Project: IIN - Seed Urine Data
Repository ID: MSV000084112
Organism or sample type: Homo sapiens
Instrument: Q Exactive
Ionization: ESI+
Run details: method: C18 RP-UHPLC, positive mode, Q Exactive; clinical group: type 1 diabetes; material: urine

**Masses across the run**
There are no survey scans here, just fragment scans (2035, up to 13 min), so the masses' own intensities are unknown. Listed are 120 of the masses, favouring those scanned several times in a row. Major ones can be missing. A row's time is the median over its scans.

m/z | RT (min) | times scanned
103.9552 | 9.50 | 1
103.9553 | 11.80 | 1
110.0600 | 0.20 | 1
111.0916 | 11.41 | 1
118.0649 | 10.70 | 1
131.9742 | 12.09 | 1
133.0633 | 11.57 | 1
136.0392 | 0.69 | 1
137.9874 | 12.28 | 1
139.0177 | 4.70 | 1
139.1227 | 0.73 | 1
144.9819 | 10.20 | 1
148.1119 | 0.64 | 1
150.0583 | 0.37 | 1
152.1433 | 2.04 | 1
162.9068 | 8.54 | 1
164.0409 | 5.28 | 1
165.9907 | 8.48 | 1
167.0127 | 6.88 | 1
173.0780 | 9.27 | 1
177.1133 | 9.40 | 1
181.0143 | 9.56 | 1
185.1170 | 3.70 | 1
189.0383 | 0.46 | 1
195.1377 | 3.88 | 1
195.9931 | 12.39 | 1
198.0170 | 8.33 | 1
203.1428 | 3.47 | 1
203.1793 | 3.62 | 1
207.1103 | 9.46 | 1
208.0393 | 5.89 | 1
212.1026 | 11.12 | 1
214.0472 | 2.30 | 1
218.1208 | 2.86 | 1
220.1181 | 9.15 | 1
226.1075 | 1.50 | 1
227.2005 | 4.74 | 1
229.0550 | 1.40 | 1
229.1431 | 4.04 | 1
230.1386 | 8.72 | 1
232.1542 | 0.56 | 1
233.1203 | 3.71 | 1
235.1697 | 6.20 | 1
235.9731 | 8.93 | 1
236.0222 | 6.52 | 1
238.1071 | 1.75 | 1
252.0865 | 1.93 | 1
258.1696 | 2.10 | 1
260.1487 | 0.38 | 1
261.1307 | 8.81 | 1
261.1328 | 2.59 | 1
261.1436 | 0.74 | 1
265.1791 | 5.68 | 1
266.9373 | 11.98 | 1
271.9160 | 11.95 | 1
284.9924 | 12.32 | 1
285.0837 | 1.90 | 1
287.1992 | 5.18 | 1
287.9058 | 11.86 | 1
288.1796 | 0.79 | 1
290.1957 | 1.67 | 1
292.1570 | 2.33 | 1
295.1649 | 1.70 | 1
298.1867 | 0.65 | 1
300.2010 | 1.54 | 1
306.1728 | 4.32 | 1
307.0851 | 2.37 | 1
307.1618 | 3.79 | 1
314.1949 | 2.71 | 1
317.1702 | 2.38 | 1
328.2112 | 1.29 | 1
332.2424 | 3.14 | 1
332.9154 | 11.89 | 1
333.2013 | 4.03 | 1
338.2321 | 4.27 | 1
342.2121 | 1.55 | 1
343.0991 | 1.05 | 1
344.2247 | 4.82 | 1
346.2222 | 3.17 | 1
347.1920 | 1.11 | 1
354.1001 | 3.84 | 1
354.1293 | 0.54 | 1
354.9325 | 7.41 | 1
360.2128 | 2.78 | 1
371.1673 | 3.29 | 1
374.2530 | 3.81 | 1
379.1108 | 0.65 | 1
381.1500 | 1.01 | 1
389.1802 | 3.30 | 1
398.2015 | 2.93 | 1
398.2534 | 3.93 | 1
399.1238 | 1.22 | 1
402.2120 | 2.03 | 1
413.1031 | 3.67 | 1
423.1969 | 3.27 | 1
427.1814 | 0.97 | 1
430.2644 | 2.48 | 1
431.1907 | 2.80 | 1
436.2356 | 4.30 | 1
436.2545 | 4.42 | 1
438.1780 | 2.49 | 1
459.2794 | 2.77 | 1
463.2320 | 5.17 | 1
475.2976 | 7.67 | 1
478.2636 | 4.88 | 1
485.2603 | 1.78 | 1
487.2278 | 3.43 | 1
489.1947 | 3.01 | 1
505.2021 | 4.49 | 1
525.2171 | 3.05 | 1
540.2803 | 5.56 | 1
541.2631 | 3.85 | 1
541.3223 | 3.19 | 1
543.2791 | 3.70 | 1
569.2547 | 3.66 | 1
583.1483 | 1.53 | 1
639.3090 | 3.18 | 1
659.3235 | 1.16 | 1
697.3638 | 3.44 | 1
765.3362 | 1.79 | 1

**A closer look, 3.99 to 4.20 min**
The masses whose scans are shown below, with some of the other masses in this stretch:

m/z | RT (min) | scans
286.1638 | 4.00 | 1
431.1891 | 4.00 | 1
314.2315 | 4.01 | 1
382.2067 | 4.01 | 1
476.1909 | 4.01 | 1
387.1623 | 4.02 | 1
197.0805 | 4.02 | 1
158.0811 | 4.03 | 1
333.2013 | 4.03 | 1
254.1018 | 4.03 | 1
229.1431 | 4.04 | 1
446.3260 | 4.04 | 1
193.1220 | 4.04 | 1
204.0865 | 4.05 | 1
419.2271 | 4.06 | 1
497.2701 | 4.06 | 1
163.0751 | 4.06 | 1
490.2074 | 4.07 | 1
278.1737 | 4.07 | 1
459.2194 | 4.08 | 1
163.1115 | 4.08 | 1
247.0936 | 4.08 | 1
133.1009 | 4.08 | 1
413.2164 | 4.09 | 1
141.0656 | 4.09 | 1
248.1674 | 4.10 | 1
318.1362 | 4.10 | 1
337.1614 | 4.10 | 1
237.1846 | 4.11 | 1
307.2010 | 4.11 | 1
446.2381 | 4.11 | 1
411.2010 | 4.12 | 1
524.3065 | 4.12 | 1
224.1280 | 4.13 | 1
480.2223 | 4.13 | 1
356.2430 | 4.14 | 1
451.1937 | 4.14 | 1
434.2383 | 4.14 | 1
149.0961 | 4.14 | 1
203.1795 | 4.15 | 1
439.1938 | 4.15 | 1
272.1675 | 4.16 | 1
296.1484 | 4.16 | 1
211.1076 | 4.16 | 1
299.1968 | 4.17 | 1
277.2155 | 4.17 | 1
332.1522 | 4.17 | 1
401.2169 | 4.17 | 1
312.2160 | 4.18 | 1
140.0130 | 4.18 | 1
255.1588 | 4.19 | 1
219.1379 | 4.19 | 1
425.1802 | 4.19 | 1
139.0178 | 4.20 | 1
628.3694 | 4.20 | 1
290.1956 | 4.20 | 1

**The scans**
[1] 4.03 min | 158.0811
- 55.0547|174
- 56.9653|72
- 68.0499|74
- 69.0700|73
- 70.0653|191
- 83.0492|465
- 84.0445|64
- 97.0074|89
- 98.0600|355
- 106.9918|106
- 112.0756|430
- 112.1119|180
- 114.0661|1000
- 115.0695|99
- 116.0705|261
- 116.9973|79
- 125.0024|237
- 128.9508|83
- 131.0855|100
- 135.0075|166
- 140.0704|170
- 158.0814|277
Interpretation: Ion C7H12NO3+, likely [M+H]+ of C7H11NO3; structure open.

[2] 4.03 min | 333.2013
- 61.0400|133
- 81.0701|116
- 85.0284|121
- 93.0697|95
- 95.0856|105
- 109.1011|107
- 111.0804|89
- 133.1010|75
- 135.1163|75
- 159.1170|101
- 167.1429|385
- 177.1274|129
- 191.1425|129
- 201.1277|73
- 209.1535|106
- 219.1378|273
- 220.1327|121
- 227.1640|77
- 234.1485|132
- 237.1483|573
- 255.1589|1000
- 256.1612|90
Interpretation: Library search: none. Tentative formulas, best first: C15H29N2O6+, score 0.64. The first would be C15H28N2O6 as [M+H]+. Low-mass fragments fit 167.1429 C11H19O+, 109.1011 C8H13+, 95.0856 C7H11+, 85.0284 C4H5O2+, 81.0701 C6H9+.

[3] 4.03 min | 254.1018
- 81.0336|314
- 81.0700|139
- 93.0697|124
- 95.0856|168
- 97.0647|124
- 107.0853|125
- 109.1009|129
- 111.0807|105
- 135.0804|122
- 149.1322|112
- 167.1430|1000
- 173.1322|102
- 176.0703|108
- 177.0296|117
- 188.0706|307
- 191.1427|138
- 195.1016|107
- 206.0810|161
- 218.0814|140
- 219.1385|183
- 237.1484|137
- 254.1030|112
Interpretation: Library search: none. No formula scored well. Losses from the precursor: 2 H2O to 218.0814. Low-mass fragments fit 109.1009 C8H13+, 107.0853 C8H11+, 95.0856 C7H11+, 81.0700 C6H9+, 81.0336 C5H5O+.

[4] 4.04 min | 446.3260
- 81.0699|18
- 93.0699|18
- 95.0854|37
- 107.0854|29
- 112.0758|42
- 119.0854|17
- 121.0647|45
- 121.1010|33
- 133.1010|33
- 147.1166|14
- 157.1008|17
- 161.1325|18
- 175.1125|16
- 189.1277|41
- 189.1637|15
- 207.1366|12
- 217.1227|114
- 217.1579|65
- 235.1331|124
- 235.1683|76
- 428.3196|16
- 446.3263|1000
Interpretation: Composition C27H44NO4+; not identified further.

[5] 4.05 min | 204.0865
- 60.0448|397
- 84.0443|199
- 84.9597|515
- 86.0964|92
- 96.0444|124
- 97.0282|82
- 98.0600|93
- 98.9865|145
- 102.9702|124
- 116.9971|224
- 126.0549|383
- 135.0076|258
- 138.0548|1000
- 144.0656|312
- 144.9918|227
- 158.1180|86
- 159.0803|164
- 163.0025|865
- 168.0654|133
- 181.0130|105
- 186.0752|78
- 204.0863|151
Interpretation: Fragments: 138.0548 C7H8NO2+, 60.0448 C2H6NO+. Composition C8H14NO5+; not identified further.

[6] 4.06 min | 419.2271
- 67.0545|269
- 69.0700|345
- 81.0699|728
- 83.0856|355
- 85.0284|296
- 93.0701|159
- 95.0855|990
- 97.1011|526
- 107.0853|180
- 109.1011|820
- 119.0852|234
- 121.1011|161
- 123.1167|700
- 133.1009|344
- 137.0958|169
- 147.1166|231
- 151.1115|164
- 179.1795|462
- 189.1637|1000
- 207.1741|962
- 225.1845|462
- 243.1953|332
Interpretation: Assigned ions: 207.1741 C14H23O+, 189.1637 C14H21+, 123.1167 C9H15+, 109.1011 C8H13+, 95.0855 C7H11+, 81.0699 C6H9+. Ion C20H35O9+, likely [M+H]+ of C20H34O9; structure open.

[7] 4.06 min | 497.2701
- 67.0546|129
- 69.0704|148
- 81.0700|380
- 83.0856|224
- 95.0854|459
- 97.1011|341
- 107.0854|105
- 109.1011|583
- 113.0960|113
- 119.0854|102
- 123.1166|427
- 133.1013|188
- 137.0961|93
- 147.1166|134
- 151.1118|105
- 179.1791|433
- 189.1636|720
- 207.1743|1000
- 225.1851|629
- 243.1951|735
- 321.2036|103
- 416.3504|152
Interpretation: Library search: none. Tentative formulas, best first: C21H41N2O11+, score 0.42. Low-mass fragments fit 123.1166 C9H15+, 109.1011 C8H13+, 97.1011 C7H13+, 95.0854 C7H11+, 81.0700 C6H9+.

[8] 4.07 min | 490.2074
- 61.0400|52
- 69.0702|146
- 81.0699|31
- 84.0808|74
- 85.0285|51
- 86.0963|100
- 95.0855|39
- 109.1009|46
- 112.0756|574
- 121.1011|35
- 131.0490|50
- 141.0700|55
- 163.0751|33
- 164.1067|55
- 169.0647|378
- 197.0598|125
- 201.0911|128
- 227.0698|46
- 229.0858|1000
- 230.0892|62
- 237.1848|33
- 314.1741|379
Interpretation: Peaks explained: 314.1741 C19H24NO3+, 229.0858 C14H13O3+, 169.0647 C12H9O+, 112.0756 C6H10NO+. Ion C25H32NO9+, likely [M+H]+ of C25H31NO9; structure open. Class: Organooxygen compounds.
Candidates for C25H31NO9 [M+H]+, with the chance of each:
  15% COc1cc(C=CC=CC=CC(=O)N2CCCCC2)ccc1OC1OC(C(=O)O)C(O)C(O)C1O (in silico)
  85% not listed

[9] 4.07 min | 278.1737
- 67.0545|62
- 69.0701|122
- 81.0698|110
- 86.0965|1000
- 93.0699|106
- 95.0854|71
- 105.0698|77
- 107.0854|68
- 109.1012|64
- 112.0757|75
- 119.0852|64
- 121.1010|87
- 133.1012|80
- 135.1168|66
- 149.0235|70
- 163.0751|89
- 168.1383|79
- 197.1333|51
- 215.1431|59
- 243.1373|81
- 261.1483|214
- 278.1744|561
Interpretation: Tentatively O=C(CCCCc1ccc(O)c(O)c1)N1CCCCC1 or a related isomer (C16H23NO3, [M+H]+).
Candidates for C16H23NO3 [M+H]+, with the chance of each:
  29% O=C(CCCCc1ccc(O)c(O)c1)N1CCCCC1
  71% not listed

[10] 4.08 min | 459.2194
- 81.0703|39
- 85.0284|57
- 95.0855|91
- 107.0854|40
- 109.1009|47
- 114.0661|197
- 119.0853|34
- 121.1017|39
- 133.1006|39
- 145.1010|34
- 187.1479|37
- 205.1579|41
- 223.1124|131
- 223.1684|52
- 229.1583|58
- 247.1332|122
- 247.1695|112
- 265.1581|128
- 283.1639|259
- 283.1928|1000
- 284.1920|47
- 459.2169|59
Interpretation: Ion formula probably C20H36NaO10+. A better scan would help confirm this.

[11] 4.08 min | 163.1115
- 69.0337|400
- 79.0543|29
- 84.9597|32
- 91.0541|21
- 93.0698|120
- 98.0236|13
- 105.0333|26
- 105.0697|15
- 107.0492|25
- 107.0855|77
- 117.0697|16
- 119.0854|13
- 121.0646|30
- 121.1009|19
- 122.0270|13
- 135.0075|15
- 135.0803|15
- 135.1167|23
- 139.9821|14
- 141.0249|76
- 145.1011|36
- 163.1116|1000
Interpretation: Composition C11H15O+; not identified further.

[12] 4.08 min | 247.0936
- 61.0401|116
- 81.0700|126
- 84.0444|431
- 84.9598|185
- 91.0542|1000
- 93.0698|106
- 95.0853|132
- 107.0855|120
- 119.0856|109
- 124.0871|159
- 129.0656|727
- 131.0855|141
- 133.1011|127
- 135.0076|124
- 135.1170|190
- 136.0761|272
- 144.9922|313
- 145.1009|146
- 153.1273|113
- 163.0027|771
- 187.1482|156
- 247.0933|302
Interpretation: Assigned ions: 145.1009 C11H13+, 135.1170 C10H15+, 131.0855 C10H11+, 91.0542 C7H7+. Ion formula probably C12H16NaO4+. Some main peaks are unassigned, so the spectrum may be mixed.

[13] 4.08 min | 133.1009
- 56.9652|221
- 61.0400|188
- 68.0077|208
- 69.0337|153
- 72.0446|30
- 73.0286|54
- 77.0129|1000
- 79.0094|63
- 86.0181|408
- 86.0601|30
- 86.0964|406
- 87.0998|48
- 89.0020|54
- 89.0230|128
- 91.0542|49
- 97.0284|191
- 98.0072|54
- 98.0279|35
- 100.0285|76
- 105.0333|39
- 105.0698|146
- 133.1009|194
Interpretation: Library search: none. No formula scored well. Losses from the precursor: C2H4 to 105.0698. Low-mass fragments fit 105.0698 C8H9+.

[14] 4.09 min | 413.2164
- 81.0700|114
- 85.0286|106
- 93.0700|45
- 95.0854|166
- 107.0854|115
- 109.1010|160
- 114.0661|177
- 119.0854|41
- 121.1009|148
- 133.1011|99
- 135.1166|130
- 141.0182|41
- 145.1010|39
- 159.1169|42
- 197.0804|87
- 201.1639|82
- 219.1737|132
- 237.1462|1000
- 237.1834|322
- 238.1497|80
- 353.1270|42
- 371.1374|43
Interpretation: Assigned product ions: 121.1009 C9H13+, 109.1010 C8H13+, 95.0854 C7H11+. Ion formula probably C21H33O8+.

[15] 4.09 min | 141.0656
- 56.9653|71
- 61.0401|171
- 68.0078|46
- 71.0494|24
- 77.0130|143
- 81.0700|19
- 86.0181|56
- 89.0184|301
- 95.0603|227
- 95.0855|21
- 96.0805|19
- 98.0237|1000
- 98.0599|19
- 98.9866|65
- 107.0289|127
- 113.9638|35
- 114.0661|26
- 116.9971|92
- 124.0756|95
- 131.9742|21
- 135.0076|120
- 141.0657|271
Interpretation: Ion C6H9N2O2+, likely [M+H]+ of C6H8N2O2; structure open.

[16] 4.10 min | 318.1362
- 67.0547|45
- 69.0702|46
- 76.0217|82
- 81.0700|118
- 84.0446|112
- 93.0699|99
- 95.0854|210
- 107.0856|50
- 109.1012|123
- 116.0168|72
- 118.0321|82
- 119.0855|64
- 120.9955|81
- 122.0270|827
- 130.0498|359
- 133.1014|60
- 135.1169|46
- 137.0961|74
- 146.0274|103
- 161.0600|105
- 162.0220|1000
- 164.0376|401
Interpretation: Assigned product ions: 162.0220 C5H8NO3S+, 122.0270 C3H8NO2S+. Ion formula probably C14H24NO5S+.

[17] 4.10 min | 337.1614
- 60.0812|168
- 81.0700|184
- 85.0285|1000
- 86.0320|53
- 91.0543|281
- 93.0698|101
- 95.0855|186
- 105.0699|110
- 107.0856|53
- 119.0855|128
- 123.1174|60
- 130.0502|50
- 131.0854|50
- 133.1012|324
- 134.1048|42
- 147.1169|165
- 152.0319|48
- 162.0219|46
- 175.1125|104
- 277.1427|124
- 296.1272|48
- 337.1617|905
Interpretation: Ion C16H26NaO6+, likely [M+Na]+ of C16H26O6; structure open. This ion alone may not settle the call.

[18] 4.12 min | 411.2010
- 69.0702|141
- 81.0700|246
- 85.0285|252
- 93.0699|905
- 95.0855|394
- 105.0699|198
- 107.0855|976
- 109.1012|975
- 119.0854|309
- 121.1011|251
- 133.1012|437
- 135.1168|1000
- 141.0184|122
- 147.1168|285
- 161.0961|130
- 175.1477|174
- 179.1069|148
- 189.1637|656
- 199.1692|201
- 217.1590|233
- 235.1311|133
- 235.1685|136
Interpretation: Ion formula probably C21H31O8+.

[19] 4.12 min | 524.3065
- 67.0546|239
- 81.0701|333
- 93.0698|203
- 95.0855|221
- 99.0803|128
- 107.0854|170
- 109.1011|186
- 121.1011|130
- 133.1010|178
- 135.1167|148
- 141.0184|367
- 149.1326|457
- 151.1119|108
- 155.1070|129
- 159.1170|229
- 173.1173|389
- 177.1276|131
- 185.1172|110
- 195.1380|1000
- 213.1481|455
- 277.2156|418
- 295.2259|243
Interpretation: Ion C24H46NO11+, likely [M+NH4]+ of C24H42O11; structure open.

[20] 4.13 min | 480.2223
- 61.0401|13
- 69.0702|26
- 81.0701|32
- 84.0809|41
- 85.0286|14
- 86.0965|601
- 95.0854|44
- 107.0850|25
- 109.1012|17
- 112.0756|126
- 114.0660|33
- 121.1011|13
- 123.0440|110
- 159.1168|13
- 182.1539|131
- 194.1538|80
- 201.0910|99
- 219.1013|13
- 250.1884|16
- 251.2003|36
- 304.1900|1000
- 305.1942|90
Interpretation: Peaks explained: 304.1900 C18H26NO3+, 182.1539 C11H20NO+, 86.0965 C5H12N+. Ion C24H34NO9+, likely [M+H]+ of C24H33NO9; structure open.

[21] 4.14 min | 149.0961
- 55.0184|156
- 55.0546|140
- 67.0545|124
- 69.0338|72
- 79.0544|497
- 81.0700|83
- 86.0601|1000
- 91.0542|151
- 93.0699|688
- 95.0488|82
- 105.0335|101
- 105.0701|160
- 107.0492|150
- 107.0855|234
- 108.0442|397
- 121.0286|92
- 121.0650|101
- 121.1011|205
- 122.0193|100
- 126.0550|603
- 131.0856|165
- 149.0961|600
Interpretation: Composition C10H13O+; not identified further. Possibly formed in the source.

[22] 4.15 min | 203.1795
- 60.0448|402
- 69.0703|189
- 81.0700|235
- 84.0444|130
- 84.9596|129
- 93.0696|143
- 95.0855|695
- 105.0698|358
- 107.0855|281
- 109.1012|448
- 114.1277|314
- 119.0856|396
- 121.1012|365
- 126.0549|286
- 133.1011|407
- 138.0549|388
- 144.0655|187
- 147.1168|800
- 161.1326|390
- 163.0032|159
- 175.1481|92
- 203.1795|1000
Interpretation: Assigned ions: 147.1168 C11H15+, 95.0855 C7H11+. Composition C15H23+; not identified further.

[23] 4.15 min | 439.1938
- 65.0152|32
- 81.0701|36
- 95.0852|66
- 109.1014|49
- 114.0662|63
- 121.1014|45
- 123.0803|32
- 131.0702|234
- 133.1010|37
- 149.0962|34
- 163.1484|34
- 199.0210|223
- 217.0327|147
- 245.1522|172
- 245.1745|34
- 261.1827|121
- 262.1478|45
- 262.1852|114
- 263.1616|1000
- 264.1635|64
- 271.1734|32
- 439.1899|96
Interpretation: Assigned ions: 263.1616 C14H24NaO3+, 199.0210 C6H8NaO6+, 131.0702 C6H11O3+. Ion C20H32NaO9+, likely [M+Na]+ of C20H32O9; structure open.

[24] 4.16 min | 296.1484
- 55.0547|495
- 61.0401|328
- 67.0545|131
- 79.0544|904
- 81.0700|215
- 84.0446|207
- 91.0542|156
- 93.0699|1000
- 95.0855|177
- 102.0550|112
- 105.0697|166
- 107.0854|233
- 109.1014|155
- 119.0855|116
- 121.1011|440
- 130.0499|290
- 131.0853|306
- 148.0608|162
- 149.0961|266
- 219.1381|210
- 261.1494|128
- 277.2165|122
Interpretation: Assigned ions: 131.0853 C10H11+, 130.0499 C5H8NO3+, 121.1011 C9H13+, 93.0699 C7H9+, 79.0544 C6H7+, 55.0547 C4H7+. Ion C15H22NO5+, likely [M+H]+ of C15H21NO5; structure open.

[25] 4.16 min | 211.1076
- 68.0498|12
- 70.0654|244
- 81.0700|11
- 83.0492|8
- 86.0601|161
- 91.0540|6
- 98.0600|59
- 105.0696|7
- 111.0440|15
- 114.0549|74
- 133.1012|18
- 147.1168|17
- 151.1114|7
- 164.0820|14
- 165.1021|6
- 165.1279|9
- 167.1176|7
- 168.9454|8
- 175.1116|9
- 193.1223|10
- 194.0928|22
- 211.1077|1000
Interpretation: Assigned product ions: 86.0601 C4H8NO+, 70.0654 C4H8N+. Tentatively Cyclic-Pro-hyp, O=C1C2CC(O)CN2C(=O)C2CCCN12 or a related isomer (C10H14N2O3, [M+H]+).

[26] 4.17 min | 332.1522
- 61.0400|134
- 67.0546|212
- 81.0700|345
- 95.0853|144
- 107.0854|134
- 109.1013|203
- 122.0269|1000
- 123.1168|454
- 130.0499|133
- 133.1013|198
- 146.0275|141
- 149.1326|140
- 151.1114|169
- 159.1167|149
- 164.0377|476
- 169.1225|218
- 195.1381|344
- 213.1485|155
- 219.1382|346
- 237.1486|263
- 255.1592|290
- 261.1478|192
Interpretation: Ion C15H26NO5S+, likely [M+H]+ of C15H25NO5S; structure open. A better scan would help confirm this.

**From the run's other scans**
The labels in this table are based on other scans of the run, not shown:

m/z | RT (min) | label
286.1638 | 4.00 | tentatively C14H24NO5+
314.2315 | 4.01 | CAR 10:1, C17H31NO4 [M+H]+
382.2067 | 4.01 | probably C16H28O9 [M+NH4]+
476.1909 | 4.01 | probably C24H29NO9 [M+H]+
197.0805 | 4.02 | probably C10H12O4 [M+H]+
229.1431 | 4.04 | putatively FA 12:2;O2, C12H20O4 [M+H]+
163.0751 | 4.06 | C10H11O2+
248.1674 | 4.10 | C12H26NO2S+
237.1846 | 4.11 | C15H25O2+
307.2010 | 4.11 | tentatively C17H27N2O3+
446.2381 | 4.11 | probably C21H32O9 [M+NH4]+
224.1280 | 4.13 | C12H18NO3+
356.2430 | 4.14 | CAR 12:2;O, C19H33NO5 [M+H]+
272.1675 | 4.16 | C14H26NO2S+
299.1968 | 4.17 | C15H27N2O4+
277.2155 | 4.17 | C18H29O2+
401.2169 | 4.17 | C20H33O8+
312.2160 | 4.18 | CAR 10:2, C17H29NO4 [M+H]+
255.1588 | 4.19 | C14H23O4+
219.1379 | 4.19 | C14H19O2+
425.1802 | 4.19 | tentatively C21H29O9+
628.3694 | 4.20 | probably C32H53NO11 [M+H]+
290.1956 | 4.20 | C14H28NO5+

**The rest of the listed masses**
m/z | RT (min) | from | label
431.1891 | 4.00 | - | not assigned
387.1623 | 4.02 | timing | probably [M+Na]+ of the molecule that gives 382.2067 (C16H28O9)
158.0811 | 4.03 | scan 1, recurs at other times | probably C7H11NO3 [M+H]+ (perhaps background, or a peak's tail)
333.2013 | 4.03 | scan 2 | not assigned
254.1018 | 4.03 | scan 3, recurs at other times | not assigned (perhaps background, or a peak's tail)
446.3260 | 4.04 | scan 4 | C27H44NO4+
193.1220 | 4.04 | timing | probably [M+H-2H2O]+ of the molecule that gives 229.1431 (putatively FA 12:2;O2)
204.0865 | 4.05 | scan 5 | probably C8H14NO5+
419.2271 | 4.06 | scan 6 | probably C20H34O9 [M+H]+
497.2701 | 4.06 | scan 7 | not assigned
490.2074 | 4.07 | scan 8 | probably C25H31NO9 [M+H]+
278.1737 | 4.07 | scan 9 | tentatively O=C(CCCCc1ccc(O)c(O)c1)N1CCCCC1 or an isomer, C16H23NO3 [M+H]+
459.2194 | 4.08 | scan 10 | tentatively C20H36NaO10+
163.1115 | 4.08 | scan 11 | C11H15O+
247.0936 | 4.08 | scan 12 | tentatively C12H16NaO4+ (the spectrum may be mixed)
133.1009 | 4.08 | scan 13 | not assigned
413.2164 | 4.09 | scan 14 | tentatively C21H33O8+
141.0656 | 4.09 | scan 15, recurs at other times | probably C6H8N2O2 [M+H]+ (perhaps background, or a peak's tail)
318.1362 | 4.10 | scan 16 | tentatively C14H24NO5S+
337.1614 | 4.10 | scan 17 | probably C16H26O6 [M+Na]+
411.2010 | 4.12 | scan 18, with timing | probably [M+H-H2O]+ of the molecule that gives 446.2381 (C21H32O9)
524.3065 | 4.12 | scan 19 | probably C24H42O11 [M+NH4]+
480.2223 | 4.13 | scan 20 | probably C24H33NO9 [M+H]+
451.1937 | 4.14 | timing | probably [M+Na]+ of the molecule that gives 446.2381 (C21H32O9)
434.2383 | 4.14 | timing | probably [M+NH4]+ of the molecule that gives 439.1938 (C20H32O9)
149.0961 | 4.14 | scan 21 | C10H13O+
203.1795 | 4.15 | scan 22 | C15H23+
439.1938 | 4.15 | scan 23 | probably C20H32O9 [M+Na]+
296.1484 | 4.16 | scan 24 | probably C15H21NO5 [M+H]+
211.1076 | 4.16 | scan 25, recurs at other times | tentatively Cyclic-Pro-hyp or an isomer, C10H14N2O3 [M+H]+ (perhaps background, or a peak's tail)
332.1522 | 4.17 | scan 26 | probably C15H25NO5S [M+H]+
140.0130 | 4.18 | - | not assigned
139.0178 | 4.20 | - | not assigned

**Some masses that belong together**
- At 4.01 min, 2 masses probably come from one molecule, C16H28O9: 382.2067 [M+NH4]+ and 387.1623 [M+Na]+.
- At 4.04 min, 2 masses probably come from one molecule, putatively FA 12:2;O2 (C12H20O4): 229.1431 [M+H]+ and 193.1220 [M+H-2H2O]+.
- At 4.11 min, 3 masses probably come from one molecule, C21H32O9: 446.2381 [M+NH4]+, 451.1937 [M+Na]+ and 411.2010 [M+H-H2O]+.
- At 4.15 min, 2 masses probably come from one molecule, C20H32O9: 439.1938 [M+Na]+ and 434.2383 [M+NH4]+.